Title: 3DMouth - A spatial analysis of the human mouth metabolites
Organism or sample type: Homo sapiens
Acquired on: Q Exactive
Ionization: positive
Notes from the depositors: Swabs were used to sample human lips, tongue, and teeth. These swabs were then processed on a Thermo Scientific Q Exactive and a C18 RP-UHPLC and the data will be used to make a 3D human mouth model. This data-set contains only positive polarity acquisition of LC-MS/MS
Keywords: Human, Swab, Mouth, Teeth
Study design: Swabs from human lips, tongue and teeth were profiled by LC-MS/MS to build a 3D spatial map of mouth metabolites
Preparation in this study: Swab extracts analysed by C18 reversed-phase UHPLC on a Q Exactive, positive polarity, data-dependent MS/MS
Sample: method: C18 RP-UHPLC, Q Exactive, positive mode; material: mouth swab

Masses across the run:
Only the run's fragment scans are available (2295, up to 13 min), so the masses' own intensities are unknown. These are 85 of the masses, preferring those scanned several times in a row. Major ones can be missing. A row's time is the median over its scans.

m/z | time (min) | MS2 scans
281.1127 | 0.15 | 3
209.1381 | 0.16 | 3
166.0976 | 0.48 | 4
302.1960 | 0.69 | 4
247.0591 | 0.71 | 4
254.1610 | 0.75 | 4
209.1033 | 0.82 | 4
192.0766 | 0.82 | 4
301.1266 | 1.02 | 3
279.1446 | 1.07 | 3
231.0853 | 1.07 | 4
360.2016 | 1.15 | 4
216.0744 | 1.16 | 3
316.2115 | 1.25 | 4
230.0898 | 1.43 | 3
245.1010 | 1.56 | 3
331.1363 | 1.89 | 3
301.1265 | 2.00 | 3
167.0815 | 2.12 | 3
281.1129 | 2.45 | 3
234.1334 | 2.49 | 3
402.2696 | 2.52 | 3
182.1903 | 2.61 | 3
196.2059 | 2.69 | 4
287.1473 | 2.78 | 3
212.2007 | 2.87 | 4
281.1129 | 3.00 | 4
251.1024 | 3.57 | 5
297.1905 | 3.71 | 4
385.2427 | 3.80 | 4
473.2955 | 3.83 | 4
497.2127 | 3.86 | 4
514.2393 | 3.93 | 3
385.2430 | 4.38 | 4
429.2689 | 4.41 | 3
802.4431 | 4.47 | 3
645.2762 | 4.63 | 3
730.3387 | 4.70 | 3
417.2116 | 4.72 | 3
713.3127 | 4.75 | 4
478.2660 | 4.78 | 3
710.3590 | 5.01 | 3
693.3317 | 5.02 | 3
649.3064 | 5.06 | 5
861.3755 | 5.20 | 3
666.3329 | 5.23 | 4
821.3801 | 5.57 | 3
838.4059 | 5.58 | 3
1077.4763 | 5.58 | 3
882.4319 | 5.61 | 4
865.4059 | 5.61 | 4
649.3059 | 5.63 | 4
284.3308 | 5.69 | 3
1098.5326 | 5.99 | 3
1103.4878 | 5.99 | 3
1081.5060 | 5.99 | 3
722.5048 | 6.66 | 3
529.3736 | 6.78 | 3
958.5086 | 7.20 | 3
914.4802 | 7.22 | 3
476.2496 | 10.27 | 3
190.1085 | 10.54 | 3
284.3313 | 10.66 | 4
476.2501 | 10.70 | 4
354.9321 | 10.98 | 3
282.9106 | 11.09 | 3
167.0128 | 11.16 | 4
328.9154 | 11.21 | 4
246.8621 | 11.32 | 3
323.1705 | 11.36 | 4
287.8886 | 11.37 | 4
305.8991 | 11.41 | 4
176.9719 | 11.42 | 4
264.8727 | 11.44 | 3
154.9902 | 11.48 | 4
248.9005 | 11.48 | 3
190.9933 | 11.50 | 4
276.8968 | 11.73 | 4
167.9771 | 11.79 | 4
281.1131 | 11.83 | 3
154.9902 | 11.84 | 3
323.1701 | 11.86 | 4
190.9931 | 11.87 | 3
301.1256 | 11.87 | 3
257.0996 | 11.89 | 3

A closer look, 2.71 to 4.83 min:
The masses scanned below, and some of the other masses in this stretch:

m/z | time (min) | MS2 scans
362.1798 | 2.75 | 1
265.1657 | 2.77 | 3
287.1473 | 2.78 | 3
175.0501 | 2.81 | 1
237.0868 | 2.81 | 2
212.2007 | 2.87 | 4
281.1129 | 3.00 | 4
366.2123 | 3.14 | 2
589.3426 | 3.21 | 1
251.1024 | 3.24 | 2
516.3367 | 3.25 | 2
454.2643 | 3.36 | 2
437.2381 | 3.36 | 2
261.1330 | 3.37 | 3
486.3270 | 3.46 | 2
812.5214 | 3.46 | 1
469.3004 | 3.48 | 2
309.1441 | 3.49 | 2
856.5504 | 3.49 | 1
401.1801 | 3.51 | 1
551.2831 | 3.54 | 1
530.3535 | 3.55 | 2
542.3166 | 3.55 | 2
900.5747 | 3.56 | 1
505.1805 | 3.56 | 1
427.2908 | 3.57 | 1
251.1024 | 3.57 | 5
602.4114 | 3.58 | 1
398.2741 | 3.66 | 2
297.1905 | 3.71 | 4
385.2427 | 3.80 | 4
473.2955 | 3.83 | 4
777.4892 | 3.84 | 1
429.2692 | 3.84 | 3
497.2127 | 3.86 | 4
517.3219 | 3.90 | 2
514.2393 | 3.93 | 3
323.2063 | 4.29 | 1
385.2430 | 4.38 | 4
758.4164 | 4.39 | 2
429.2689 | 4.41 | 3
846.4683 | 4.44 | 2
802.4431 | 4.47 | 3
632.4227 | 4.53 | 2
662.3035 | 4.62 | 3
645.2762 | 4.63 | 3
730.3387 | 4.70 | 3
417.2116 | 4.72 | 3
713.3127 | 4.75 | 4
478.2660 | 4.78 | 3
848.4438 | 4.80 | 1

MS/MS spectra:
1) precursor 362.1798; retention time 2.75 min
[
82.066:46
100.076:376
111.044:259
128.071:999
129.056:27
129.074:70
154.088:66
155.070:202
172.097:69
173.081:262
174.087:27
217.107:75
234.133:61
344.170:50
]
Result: C16H28NO8+; most likely C16H27NO8 as [M+H]+. No structure assigned. Likely class: Carboxylic acids and derivatives.
Peak assignments:
82.066 C5H8N+
100.076 C5H10NO+
111.044 C6H7O2+
128.071 C6H10NO2+
154.088 C8H12NO2+
172.097 C8H14NO3+ (C8H14O5 lost)
173.081 C8H13O4+ (C8H15NO4 lost)
217.107 C10H17O5+ (C6H11NO3 lost)
234.133 C10H20NO5+ (C6H8O3 lost)
344.170 C16H26NO7+ (H2O lost)

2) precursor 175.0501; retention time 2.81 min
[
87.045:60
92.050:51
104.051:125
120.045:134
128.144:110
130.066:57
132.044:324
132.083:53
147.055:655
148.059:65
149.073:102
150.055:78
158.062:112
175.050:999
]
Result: C9H7N2O2+; most likely C9H6N2O2 as [M+H]+. No structure assigned.
Peak assignments:
92.050 C6H6N+ (C3HNO2 lost)
104.051 C7H6N+ (C2HNO2 lost)
120.045 C7H6NO+ (C2HNO lost)
132.044 C8H6NO+ (HNCO lost)
147.055 C8H7N2O+ (CO lost)
175.050 precursor

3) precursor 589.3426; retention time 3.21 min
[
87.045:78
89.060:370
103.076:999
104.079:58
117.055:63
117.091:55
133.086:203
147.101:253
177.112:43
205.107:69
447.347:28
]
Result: The ion is C26H53O14+. Likely class: Carboxylic acids and derivatives.
Peak assignments:
87.045 C4H7O2+
89.060 C4H9O2+
103.076 C5H11O2+
117.055 C5H9O3+
117.091 C6H13O2+
147.101 C7H15O3+
177.112 C8H17O4+
205.107 C9H17O5+

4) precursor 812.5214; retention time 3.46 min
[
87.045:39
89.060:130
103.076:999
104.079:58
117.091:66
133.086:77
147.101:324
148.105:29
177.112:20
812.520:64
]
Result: Tentatively COCCOCCOCCOCCOCCOCCOCCOCCOCCOCCOCCOCCOCCOCCOCCOCCOCCOC (C36H74O18, [M+NH4]+). Likely class: Organooxygen compounds.
Possible structures for C36H74O18 [M+NH4]+ (probability):
COCCOCCOCCOCCOCCOCCOCCOCCOCCOCCOCCOCCOCCOCCOCCOCCOCCOC: 58%
COCCOCCOCCOCCOCCOCC(COCCOCCOCCOCCOCCOC)OCCOCCOCCOCCOCCOC: 5%
other: 37%
Peak assignments:
89.060 C4H9O2+
103.076 C5H11O2+
117.091 C6H13O2+
147.101 C7H15O3+
812.520 precursor

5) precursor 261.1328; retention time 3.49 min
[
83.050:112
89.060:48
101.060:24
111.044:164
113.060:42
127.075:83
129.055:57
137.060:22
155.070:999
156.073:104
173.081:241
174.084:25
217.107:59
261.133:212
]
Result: Ion formula probably C12H21O6+. May be an in-source fragment.
Peak assignments:
83.050 C5H7O+ (C7H14O5 lost)
89.060 C4H9O2+ (C8H12O4 lost)
111.044 C6H7O2+ (C6H14O4 lost)
113.060 C6H9O2+ (C6H12O4 lost)
127.075 C7H11O2+ (C5H10O4 lost)
129.055 C6H9O3+ (C6H12O3 lost)
173.081 C8H13O4+ (C4H8O2 lost)
217.107 C10H17O5+ (C2H4O lost)
261.133 precursor

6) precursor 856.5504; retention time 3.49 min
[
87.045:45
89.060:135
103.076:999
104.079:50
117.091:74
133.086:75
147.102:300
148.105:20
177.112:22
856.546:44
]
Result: Tentatively COCCOCCOCCOCCOCCOCCOCCOCCOCCOCCOCCOCCOCCOCCOCCOCCOCCOCCOC (C38H78O19, [M+NH4]+). Likely class: Organooxygen compounds.
Possible structures for C38H78O19 [M+NH4]+ (probability):
COCCOCCOCCOCCOCCOCCOCCOCCOCCOCCOCCOCCOCCOCCOCCOCCOCCOCCOC: 66%
other: 34%
Peak assignments:
87.045 C4H7O2+
89.060 C4H9O2+
103.076 C5H11O2+
117.091 C6H13O2+
147.102 C7H15O3+
856.546 precursor

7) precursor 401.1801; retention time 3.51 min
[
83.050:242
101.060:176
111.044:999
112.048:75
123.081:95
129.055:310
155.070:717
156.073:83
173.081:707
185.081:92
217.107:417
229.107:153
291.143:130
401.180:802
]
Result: Probably not a sample metabolite as such: magnesium adduct ion, MgC13H33N2O8S+.

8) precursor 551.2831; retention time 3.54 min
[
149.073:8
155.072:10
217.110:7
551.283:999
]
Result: C24H48KO11+; most likely C24H48O11 as [M+K]+. No structure assigned. This ion alone may not settle the call.
Peak assignments:
149.073 C8H14K+
217.110 C10H17O5+
551.283 precursor

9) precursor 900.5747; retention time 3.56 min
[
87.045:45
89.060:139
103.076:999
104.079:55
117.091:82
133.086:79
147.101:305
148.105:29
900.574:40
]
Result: C40H86NO20+; most likely C40H82O20 as [M+NH4]+. No structure assigned.
Possible structures for C40H82O20 [M+NH4]+ (probability):
COCCOCCOCCOCCOCCOCCOCCOCCOCCOCCOCCOCCOCCOCCOCCOCCOCCOCCOCCOC (in silico): 17%
other: 83%
Peak assignments:
87.045 C4H7O2+
89.060 C4H9O2+
103.076 C5H11O2+
117.091 C6H13O2+
147.101 C7H15O3+
900.574 precursor

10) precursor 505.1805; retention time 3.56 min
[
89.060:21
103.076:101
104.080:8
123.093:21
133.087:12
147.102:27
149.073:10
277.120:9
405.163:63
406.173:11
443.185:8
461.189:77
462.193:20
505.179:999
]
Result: Losses from the precursor: CO2 to 461.189. Low-mass fragments fit 123.093 C7H11N2+, 89.060 C4H9O2+. Tentative formulas, best first: C24H29N2O10+ 0.15.

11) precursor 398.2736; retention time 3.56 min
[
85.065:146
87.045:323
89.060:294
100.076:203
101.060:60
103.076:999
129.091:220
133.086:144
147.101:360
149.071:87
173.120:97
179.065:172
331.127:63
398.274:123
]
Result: The ion is C18H40NO8+.
Peak assignments:
85.065 C5H9O+
87.045 C4H7O2+
89.060 C4H9O2+
101.060 C5H9O2+
103.076 C5H11O2+
129.091 C7H13O2+
147.101 C7H15O3+
398.274 precursor

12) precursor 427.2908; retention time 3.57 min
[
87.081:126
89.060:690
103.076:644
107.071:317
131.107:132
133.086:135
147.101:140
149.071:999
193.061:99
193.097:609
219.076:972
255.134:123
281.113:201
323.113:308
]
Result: Ion formula probably C20H43O9+. Some main peaks are unassigned, so the spectrum may be mixed.

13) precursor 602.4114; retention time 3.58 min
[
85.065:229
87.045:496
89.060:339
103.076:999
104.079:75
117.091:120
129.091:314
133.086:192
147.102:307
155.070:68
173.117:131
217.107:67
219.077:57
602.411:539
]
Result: Ion formula probably C28H60NO12+.
Possible structures for C28H56O12 [M+NH4]+ (probability):
C=CCOCCOCCOCCOCCOCCOCCOCCOCCOCCOCCOCCOC(C)C: 11%
other: 89%
Peak assignments:
85.065 C5H9O+
87.045 C4H7O2+
89.060 C4H9O2+
103.076 C5H11O2+
117.091 C6H13O2+
129.091 C7H13O2+
147.102 C7H15O3+
173.117 C9H17O3+
217.107 C10H17O5+
602.411 precursor

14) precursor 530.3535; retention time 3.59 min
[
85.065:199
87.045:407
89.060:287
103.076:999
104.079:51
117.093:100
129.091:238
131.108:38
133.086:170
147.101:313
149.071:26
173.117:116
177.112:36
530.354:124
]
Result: Comes out with scan 8, and together they fit one molecule, C24H48O11, as [M+K]+ there and [M+NH4]+ here. Tentatively C=CCOCCOCCOCCOCCOCCOCCOCCOCCOCCOCCOC (C24H48O11, [M+NH4]+). Likely class: Organooxygen compounds.
Possible structures for C24H48O11 [M+NH4]+ (probability):
C=CCOCCOCCOCCOCCOCCOCCOCCOCCOCCOCCOC: 53%
C=COCCCOCCOCCOCCOCCOCCOCCOCCOCCOCCOC: 3%
other: 44%
Peak assignments:
85.065 C5H9O+
87.045 C4H7O2+
89.060 C4H9O2+
103.076 C5H11O2+
117.093 C6H13O2+
129.091 C7H13O2+
147.101 C7H15O3+
173.117 C9H17O3+
530.354 precursor

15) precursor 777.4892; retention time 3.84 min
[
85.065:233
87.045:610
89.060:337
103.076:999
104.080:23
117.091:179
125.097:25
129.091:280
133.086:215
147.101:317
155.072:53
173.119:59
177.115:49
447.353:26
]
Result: Ion formula probably C36H73O17+. This ion alone may not settle the call.
Peak assignments:
85.065 C5H9O+
87.045 C4H7O2+
89.060 C4H9O2+
103.076 C5H11O2+
117.091 C6H13O2+
129.091 C7H13O2+
147.101 C7H15O3+
173.119 C9H17O3+
177.115 C8H17O4+

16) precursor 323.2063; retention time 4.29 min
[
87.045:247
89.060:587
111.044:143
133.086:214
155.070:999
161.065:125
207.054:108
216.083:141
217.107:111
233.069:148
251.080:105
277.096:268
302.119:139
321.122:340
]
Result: The ion is C15H31O7+. This ion alone may not settle the call.
Peak assignments:
87.045 C4H7O2+
89.060 C4H9O2+
111.044 C6H7O2+

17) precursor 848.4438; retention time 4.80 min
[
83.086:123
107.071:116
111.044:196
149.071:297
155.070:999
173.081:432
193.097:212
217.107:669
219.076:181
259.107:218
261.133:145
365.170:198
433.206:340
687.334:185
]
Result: Low-mass fragments fit 83.086 C6H11+.

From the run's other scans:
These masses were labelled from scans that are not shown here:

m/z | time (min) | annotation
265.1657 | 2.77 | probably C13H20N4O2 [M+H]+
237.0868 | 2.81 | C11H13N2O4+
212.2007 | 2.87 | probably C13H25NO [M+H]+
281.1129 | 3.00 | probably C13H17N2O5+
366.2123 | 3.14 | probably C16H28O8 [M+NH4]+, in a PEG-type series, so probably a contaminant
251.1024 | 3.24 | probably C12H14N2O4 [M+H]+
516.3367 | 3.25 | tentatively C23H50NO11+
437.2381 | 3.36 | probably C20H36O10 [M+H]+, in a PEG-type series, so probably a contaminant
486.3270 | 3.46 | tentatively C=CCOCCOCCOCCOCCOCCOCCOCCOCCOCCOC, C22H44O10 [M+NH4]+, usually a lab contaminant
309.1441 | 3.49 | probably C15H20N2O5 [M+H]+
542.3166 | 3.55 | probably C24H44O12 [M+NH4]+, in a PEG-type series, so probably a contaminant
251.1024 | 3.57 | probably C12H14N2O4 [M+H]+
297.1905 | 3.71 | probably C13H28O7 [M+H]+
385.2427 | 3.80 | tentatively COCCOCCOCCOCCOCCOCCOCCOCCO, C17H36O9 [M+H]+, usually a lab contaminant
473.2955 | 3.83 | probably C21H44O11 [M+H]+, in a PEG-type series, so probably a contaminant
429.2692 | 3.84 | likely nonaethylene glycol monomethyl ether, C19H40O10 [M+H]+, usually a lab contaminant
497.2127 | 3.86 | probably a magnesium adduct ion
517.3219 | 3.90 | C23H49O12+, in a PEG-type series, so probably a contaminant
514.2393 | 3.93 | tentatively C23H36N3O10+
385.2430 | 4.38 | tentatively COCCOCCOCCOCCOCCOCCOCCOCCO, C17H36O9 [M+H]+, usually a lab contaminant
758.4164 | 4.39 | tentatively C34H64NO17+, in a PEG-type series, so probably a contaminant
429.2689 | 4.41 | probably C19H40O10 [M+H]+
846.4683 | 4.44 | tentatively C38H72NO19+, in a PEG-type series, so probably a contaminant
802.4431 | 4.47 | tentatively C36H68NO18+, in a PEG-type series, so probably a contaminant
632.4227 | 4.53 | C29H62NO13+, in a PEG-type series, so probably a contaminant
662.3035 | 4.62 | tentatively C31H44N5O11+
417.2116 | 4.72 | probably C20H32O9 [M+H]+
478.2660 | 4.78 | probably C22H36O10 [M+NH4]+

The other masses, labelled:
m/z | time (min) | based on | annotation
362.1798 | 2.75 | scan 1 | probably C16H27NO8 [M+H]+
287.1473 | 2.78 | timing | probably [M+Na]+ of the molecule that gives 265.1657 (C13H20N4O2)
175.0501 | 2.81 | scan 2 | probably C9H6N2O2 [M+H]+
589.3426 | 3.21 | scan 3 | C26H53O14+, in a PEG-type series, so probably a contaminant
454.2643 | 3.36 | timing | probably [M+NH4]+ of the molecule that gives 437.2381 (C20H36O10), in a PEG-type series, so probably a contaminant
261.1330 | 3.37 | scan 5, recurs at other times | tentatively C12H21O6+ (perhaps background, or a peak's tail)
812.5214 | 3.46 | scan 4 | tentatively COCCOCCOCCOCCOCCOCCOCCOCCOCCOCCOCCOCCOCCOCCOCCOCCOCCOC, C36H74O18 [M+NH4]+, usually a lab contaminant
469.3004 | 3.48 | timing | probably [M+H]+ of the molecule that gives 486.3270 (tentatively C=CCOCCOCCOCCOCCOCCOCCOCCOCCOCCOC), usually a lab contaminant
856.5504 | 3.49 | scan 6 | tentatively COCCOCCOCCOCCOCCOCCOCCOCCOCCOCCOCCOCCOCCOCCOCCOCCOCCOCCOC, C38H78O19 [M+NH4]+, usually a lab contaminant
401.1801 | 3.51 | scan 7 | probably a magnesium adduct ion
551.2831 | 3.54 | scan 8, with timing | probably [M+K]+ of the molecule that gives 530.3535 (tentatively C=CCOCCOCCOCCOCCOCCOCCOCCOCCOCCOCCOC), usually a lab contaminant
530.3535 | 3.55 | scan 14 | tentatively C=CCOCCOCCOCCOCCOCCOCCOCCOCCOCCOCCOC, C24H48O11 [M+NH4]+, usually a lab contaminant
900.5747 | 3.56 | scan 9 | probably C40H82O20 [M+NH4]+, in a PEG-type series, so probably a contaminant
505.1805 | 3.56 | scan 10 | unlabelled
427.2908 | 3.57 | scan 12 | tentatively C20H43O9+ (the spectrum may be mixed)
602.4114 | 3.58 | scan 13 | tentatively C28H60NO12+, in a PEG-type series, so probably a contaminant
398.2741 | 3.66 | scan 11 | C18H40NO8+, in a PEG-type series, so probably a contaminant
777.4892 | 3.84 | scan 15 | tentatively C36H73O17+, in a PEG-type series, so probably a contaminant
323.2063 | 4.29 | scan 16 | probably C15H31O7+
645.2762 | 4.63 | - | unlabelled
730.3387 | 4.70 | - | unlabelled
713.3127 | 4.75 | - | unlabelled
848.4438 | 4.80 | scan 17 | unlabelled

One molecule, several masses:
- At 2.77 min, 2 masses probably come from one molecule, C13H20N4O2: 265.1657 [M+H]+ and 287.1473 [M+Na]+.
- At 3.36 min, 2 masses probably come from one molecule, C20H36O10, in a PEG-type series, so probably a contaminant: 437.2381 [M+H]+ and 454.2643 [M+NH4]+.
- At 3.46 min, 2 masses probably come from one molecule, tentatively C=CCOCCOCCOCCOCCOCCOCCOCCOCCOCCOC (C22H44O10), usually a lab contaminant: 486.3270 [M+NH4]+ and 469.3004 [M+H]+.
- At 3.55 min, 2 masses probably come from one molecule, tentatively C=CCOCCOCCOCCOCCOCCOCCOCCOCCOCCOCCOC (C24H48O11), usually a lab contaminant: 530.3535 [M+NH4]+ and 551.2831 [M+K]+.